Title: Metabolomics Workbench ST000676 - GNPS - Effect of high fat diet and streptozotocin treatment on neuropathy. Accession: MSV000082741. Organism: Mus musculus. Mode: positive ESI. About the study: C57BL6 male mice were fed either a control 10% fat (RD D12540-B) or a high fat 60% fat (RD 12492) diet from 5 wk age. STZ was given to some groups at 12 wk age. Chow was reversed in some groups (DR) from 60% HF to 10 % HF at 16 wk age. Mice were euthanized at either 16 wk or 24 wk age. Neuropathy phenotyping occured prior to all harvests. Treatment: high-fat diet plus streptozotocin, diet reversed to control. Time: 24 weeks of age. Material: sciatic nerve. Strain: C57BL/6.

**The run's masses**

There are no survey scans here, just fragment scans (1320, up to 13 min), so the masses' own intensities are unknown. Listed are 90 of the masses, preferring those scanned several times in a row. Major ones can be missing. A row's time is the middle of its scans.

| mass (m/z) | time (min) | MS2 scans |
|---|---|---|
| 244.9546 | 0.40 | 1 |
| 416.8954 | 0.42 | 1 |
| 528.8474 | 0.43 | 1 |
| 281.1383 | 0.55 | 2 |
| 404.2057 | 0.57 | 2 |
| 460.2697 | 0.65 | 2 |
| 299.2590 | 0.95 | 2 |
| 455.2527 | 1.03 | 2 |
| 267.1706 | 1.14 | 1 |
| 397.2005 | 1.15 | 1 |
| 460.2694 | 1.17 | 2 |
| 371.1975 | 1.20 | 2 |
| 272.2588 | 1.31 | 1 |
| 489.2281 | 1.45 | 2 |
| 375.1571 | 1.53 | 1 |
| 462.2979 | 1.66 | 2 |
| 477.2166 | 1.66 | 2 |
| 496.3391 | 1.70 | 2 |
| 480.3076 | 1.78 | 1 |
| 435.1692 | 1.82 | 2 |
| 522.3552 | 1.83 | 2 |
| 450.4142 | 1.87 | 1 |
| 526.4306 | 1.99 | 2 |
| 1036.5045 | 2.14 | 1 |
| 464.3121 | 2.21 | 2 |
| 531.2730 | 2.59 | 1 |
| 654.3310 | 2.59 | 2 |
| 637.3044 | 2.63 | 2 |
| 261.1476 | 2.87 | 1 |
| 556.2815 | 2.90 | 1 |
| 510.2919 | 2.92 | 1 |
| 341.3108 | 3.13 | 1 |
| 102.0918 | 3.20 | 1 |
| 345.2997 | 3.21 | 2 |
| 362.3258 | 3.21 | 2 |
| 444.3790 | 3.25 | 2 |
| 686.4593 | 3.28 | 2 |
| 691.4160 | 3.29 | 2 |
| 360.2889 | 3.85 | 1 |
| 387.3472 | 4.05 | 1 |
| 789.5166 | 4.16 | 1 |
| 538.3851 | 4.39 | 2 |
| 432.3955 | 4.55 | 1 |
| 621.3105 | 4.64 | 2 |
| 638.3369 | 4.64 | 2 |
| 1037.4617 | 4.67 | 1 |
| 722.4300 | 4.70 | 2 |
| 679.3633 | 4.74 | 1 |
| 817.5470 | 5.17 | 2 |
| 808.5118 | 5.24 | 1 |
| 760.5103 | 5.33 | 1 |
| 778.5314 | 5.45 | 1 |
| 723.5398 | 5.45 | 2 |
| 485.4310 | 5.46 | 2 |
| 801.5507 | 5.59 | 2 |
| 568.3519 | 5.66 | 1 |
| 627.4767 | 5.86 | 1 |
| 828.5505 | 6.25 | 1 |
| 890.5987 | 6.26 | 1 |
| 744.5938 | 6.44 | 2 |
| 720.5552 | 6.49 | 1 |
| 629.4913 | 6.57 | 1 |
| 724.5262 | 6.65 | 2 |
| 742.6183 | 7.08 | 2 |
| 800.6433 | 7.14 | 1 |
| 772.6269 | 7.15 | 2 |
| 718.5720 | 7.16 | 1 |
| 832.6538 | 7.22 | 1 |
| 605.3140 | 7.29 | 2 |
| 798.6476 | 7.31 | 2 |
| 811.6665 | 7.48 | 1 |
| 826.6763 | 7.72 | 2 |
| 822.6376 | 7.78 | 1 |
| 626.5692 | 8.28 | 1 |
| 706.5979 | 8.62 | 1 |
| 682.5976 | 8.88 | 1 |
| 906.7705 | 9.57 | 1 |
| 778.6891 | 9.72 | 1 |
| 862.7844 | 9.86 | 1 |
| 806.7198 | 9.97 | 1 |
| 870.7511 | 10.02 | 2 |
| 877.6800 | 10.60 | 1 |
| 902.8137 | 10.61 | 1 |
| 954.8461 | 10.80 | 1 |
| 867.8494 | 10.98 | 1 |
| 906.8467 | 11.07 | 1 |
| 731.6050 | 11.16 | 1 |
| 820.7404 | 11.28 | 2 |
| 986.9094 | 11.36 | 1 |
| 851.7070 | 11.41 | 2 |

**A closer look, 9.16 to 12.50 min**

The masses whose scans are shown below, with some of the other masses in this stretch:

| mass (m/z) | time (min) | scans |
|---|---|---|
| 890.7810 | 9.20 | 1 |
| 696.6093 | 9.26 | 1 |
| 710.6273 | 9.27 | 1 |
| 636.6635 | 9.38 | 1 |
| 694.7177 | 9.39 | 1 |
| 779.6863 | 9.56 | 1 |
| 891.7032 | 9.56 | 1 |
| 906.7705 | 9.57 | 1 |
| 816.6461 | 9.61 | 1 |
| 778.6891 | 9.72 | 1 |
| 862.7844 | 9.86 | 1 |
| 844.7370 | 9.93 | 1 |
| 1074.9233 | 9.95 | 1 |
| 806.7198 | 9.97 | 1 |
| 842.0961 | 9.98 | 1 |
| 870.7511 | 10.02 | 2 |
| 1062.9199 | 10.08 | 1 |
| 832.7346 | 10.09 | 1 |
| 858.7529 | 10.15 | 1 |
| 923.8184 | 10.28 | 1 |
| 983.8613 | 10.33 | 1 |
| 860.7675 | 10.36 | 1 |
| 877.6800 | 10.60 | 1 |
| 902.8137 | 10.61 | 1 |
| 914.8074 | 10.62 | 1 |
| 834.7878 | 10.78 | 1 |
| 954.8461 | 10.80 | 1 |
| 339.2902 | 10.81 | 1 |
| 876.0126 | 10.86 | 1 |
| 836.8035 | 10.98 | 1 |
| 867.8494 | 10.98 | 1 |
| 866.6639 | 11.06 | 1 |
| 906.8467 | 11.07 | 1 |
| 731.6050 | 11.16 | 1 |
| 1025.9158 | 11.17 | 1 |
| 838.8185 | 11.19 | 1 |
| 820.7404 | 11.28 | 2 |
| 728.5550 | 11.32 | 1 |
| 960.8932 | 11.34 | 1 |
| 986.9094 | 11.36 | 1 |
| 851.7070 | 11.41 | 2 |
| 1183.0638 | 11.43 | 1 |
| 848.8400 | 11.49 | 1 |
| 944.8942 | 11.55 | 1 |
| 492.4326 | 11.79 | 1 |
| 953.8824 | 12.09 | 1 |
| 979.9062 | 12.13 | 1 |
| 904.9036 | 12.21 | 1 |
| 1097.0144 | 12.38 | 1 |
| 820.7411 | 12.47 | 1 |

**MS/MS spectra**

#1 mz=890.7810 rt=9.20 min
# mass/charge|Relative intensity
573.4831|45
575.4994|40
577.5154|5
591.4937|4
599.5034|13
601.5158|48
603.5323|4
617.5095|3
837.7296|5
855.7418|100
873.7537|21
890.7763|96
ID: Tentative composition C55H104NO7+.
Assigned peaks: m/z 575.4994 C37H67O4+ | m/z 577.5154 C37H69O4+ | m/z 601.5158 C39H69O4+ | m/z 837.7296 C55H97O5+ loss of 2 H2O + NH3 | m/z 855.7418 C55H99O6+ loss of H2O + NH3 | m/z 873.7537 C55H101O7+ loss of NH3 | m/z 890.7763 C55H104NO7+ precursor

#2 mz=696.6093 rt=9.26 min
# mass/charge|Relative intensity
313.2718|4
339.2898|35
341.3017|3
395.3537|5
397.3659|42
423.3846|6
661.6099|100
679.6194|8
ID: Tentative composition C42H82NO6+. A better scan would help confirm this.

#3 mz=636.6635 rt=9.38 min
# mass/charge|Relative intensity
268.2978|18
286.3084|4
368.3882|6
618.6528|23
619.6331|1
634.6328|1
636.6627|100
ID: [M+H]+ of C42H85NO2; a weak lead is N-[(2S,3R)-3-hydroxyoctadecan-2-yl]tetracosanamide, CCCCCCCCCCCCCCCCCCCCCCCC(=O)NC(C)C(O)CCCCCCCCCCCCCCC or something close to it.
Assigned peaks: m/z 268.2978 C18H38N+ | m/z 286.3084 C18H40NO+ | m/z 368.3882 C24H50NO+ | m/z 618.6528 C42H84NO+ loss of H2O | m/z 636.6627 C42H86NO2+ precursor

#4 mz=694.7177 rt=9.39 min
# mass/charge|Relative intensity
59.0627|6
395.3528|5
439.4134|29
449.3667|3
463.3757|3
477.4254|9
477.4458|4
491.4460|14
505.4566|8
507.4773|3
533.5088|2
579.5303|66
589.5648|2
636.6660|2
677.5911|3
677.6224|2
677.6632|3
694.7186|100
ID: Reads as inorganic or metal-containing ion. A better scan would help confirm this.

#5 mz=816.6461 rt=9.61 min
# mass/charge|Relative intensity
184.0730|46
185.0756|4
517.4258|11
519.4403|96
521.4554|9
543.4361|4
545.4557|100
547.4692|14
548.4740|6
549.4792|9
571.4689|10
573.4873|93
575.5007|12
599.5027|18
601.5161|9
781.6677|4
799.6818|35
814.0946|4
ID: Tentative composition C46H91NO8P+. This spectrum alone may not be enough to confirm it.
Assigned peaks: m/z 184.0730 C5H15NO4P+ | m/z 519.4403 C33H59O4+ | m/z 521.4554 C33H61O4+ | m/z 547.4692 C35H63O4+ | m/z 575.5007 C37H67O4+

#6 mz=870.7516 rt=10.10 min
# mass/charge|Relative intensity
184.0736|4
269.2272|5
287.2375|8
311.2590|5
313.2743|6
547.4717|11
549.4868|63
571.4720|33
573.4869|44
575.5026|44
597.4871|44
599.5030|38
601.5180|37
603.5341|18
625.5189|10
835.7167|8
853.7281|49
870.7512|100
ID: Level 3: TG 52:5 | C55H96O6 | [M+NH4]+. Only the total of carbons and double bonds is known.
Assigned peaks: m/z 269.2272 C20H29+ | m/z 287.2375 C20H31O+ | m/z 311.2590 C19H35O3+ | m/z 313.2743 C19H37O3+ | m/z 547.4717 C35H63O4+ | m/z 549.4868 C35H65O4+ | m/z 571.4720 C37H63O4+ | m/z 573.4869 C37H65O4+ | m/z 575.5026 C37H67O4+ | m/z 597.4871 C39H65O4+ | m/z 599.5030 C39H67O4+ | m/z 601.5180 C39H69O4+ | m/z 603.5341 C39H71O4+ | m/z 625.5189 C41H69O4+ | m/z 835.7167 C55H95O5+ loss of H2O + NH3 | m/z 853.7281 C55H97O6+ loss of NH3 | m/z 870.7512 C55H100NO6+ precursor

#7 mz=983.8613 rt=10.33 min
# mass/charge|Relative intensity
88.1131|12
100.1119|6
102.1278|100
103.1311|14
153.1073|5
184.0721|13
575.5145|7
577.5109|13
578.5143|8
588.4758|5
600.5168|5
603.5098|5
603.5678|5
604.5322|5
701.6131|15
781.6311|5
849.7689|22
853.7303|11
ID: Small ions: 102.1278 C6H16N+, 100.1119 C6H14N+, 88.1131 C5H14N+. No confident formula. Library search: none.

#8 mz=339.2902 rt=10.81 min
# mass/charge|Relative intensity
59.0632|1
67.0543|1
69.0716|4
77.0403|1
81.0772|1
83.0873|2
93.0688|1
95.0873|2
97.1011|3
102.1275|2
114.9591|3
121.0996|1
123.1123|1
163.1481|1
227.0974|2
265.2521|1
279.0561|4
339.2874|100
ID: Small ions: 163.1481 C12H19+, 102.1275 C6H16N+, 97.1011 C7H13+, 67.0543 C5H7+. No confident formula. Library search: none.

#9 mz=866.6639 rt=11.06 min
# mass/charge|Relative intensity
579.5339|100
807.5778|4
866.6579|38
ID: A weak lead: PC 40:1, C48H94NO8P, [M+Na]+. A better scan would help confirm this.

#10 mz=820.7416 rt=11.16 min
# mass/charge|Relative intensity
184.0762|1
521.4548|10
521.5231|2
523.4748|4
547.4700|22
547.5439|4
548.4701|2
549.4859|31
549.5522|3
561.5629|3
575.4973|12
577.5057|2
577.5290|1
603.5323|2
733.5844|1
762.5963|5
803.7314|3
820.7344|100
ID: [M+NH4]+ of TG 48:2, C51H94O6 (rule-based lipid annotation).
Assigned peaks: m/z 521.4548 C33H61O4+ | m/z 523.4748 C33H63O4+ | m/z 547.4700 C35H63O4+ | m/z 547.5439 C37H71O2+ | m/z 548.4701 C34H62NO4+ | m/z 549.4859 C35H65O4+ | m/z 561.5629 C38H73O2+ | m/z 603.5323 C39H71O4+ | m/z 820.7344 C51H98NO6+ precursor

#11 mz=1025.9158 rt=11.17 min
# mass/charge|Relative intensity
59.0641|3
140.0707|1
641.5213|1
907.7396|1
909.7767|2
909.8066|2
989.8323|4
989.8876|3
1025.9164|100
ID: Tentative composition C65H121N2O6+. This ion alone may not settle the call.

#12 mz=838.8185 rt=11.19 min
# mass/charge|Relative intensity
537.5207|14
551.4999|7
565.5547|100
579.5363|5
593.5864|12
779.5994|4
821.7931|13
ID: Tentative composition C53H108NO5+.
Assigned peaks: m/z 537.5207 C35H69O3+ | m/z 565.5547 C37H73O3+ | m/z 593.5864 C39H77O3+ | m/z 821.7931 C53H105O5+ loss of NH3

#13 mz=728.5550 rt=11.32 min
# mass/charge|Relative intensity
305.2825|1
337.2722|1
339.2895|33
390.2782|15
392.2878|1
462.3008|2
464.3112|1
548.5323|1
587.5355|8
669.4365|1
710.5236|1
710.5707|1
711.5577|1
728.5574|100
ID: C41H79NO7P+; most likely C41H78NO7P as [M+H]+. No structure assigned.
Assigned peaks: m/z 339.2895 C21H39O3+ | m/z 462.3008 C23H45NO6P+ | m/z 587.5355 C39H71O3+ | m/z 728.5574 C41H79NO7P+ precursor

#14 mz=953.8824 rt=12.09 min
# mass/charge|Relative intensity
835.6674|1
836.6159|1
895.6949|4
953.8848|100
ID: Ion formula C61H118NaO5+; adduct and structure open. This ion alone may not settle the call.

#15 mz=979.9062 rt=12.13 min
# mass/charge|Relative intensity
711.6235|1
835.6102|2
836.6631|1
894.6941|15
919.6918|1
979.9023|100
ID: Tentative composition C63H120NaO5+. This ion alone may not settle the call.

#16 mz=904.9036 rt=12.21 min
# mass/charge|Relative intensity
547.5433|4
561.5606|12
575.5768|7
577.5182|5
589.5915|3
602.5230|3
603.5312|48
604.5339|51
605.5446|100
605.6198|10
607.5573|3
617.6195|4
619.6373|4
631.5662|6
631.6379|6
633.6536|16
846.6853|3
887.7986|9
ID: Tentative composition C59H118NO4+. This ion alone may not settle the call.

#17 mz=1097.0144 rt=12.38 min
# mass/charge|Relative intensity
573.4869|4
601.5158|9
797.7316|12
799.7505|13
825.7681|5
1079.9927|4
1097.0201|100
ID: C71H134NO6+; most likely C71H130O6 as [M+NH4]+. No structure assigned.

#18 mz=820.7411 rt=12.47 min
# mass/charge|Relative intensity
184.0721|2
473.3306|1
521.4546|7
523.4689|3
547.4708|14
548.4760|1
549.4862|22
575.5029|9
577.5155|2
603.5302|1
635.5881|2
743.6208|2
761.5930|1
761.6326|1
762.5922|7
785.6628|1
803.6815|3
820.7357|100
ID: triacylglycerol; TG 48:2; C51H94O6; [M+NH4]+. Only the total of carbons and double bonds is known.
Assigned peaks: m/z 521.4546 C33H61O4+ | m/z 523.4689 C33H63O4+ | m/z 547.4708 C35H63O4+ | m/z 549.4862 C35H65O4+ | m/z 575.5029 C37H67O4+ | m/z 577.5155 C37H69O4+ | m/z 603.5302 C39H71O4+ | m/z 820.7357 C51H98NO6+ precursor

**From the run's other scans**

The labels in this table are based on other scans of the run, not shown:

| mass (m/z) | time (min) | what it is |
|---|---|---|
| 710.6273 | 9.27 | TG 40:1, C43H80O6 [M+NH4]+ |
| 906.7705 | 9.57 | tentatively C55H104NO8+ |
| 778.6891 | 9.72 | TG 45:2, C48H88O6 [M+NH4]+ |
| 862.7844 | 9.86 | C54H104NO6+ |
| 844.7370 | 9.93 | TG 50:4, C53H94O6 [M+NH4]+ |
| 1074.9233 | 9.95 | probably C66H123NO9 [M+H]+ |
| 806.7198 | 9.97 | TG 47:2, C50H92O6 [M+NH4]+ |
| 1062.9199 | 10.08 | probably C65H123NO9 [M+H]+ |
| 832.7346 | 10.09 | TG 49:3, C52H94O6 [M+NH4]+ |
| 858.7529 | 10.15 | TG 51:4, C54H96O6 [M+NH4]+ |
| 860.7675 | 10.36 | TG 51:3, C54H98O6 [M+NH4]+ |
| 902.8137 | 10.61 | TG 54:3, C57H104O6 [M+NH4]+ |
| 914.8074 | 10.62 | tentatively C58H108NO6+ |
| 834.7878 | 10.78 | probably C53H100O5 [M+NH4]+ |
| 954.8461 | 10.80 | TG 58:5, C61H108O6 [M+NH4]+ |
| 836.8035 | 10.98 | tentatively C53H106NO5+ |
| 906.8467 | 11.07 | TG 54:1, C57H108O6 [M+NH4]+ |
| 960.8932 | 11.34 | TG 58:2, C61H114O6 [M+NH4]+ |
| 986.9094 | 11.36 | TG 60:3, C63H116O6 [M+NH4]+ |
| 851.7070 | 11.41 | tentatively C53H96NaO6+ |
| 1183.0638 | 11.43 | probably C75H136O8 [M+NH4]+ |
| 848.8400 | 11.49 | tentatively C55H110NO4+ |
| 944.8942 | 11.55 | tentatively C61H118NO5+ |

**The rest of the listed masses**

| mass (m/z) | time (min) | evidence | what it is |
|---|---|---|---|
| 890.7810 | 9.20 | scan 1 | tentatively C55H104NO7+ |
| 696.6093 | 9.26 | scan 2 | tentatively C42H82NO6+ |
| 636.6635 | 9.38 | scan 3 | tentatively N-[(2S,3R)-3-hydroxyoctadecan-2-yl]tetracosanamide or an isomer, C42H85NO2 [M+H]+ |
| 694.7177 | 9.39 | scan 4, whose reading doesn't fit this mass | unassigned |
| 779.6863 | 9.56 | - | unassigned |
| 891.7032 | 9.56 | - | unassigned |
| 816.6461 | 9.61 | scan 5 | tentatively C46H91NO8P+ |
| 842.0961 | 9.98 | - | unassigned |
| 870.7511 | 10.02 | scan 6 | TG 52:5, C55H96O6 [M+NH4]+ |
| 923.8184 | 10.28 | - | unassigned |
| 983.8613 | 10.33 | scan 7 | unassigned |
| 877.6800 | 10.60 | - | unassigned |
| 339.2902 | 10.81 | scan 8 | unassigned |
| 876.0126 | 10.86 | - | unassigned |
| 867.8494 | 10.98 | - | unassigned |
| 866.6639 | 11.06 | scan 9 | tentatively PC 40:1, C48H94NO8P [M+Na]+ |
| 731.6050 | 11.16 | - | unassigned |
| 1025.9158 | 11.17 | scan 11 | tentatively C65H121N2O6+ |
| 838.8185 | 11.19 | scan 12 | tentatively C53H108NO5+ |
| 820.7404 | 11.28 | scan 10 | TG 48:2, C51H94O6 [M+NH4]+ |
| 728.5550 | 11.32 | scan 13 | probably C41H78NO7P [M+H]+ |
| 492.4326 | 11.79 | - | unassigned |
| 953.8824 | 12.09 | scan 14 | probably C61H118NaO5+ |
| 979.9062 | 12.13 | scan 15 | tentatively C63H120NaO5+ |
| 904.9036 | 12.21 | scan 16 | tentatively C59H118NO4+ |
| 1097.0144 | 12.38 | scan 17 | probably C71H130O6 [M+NH4]+ |
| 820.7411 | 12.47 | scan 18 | TG 48:2, C51H94O6 [M+NH4]+ |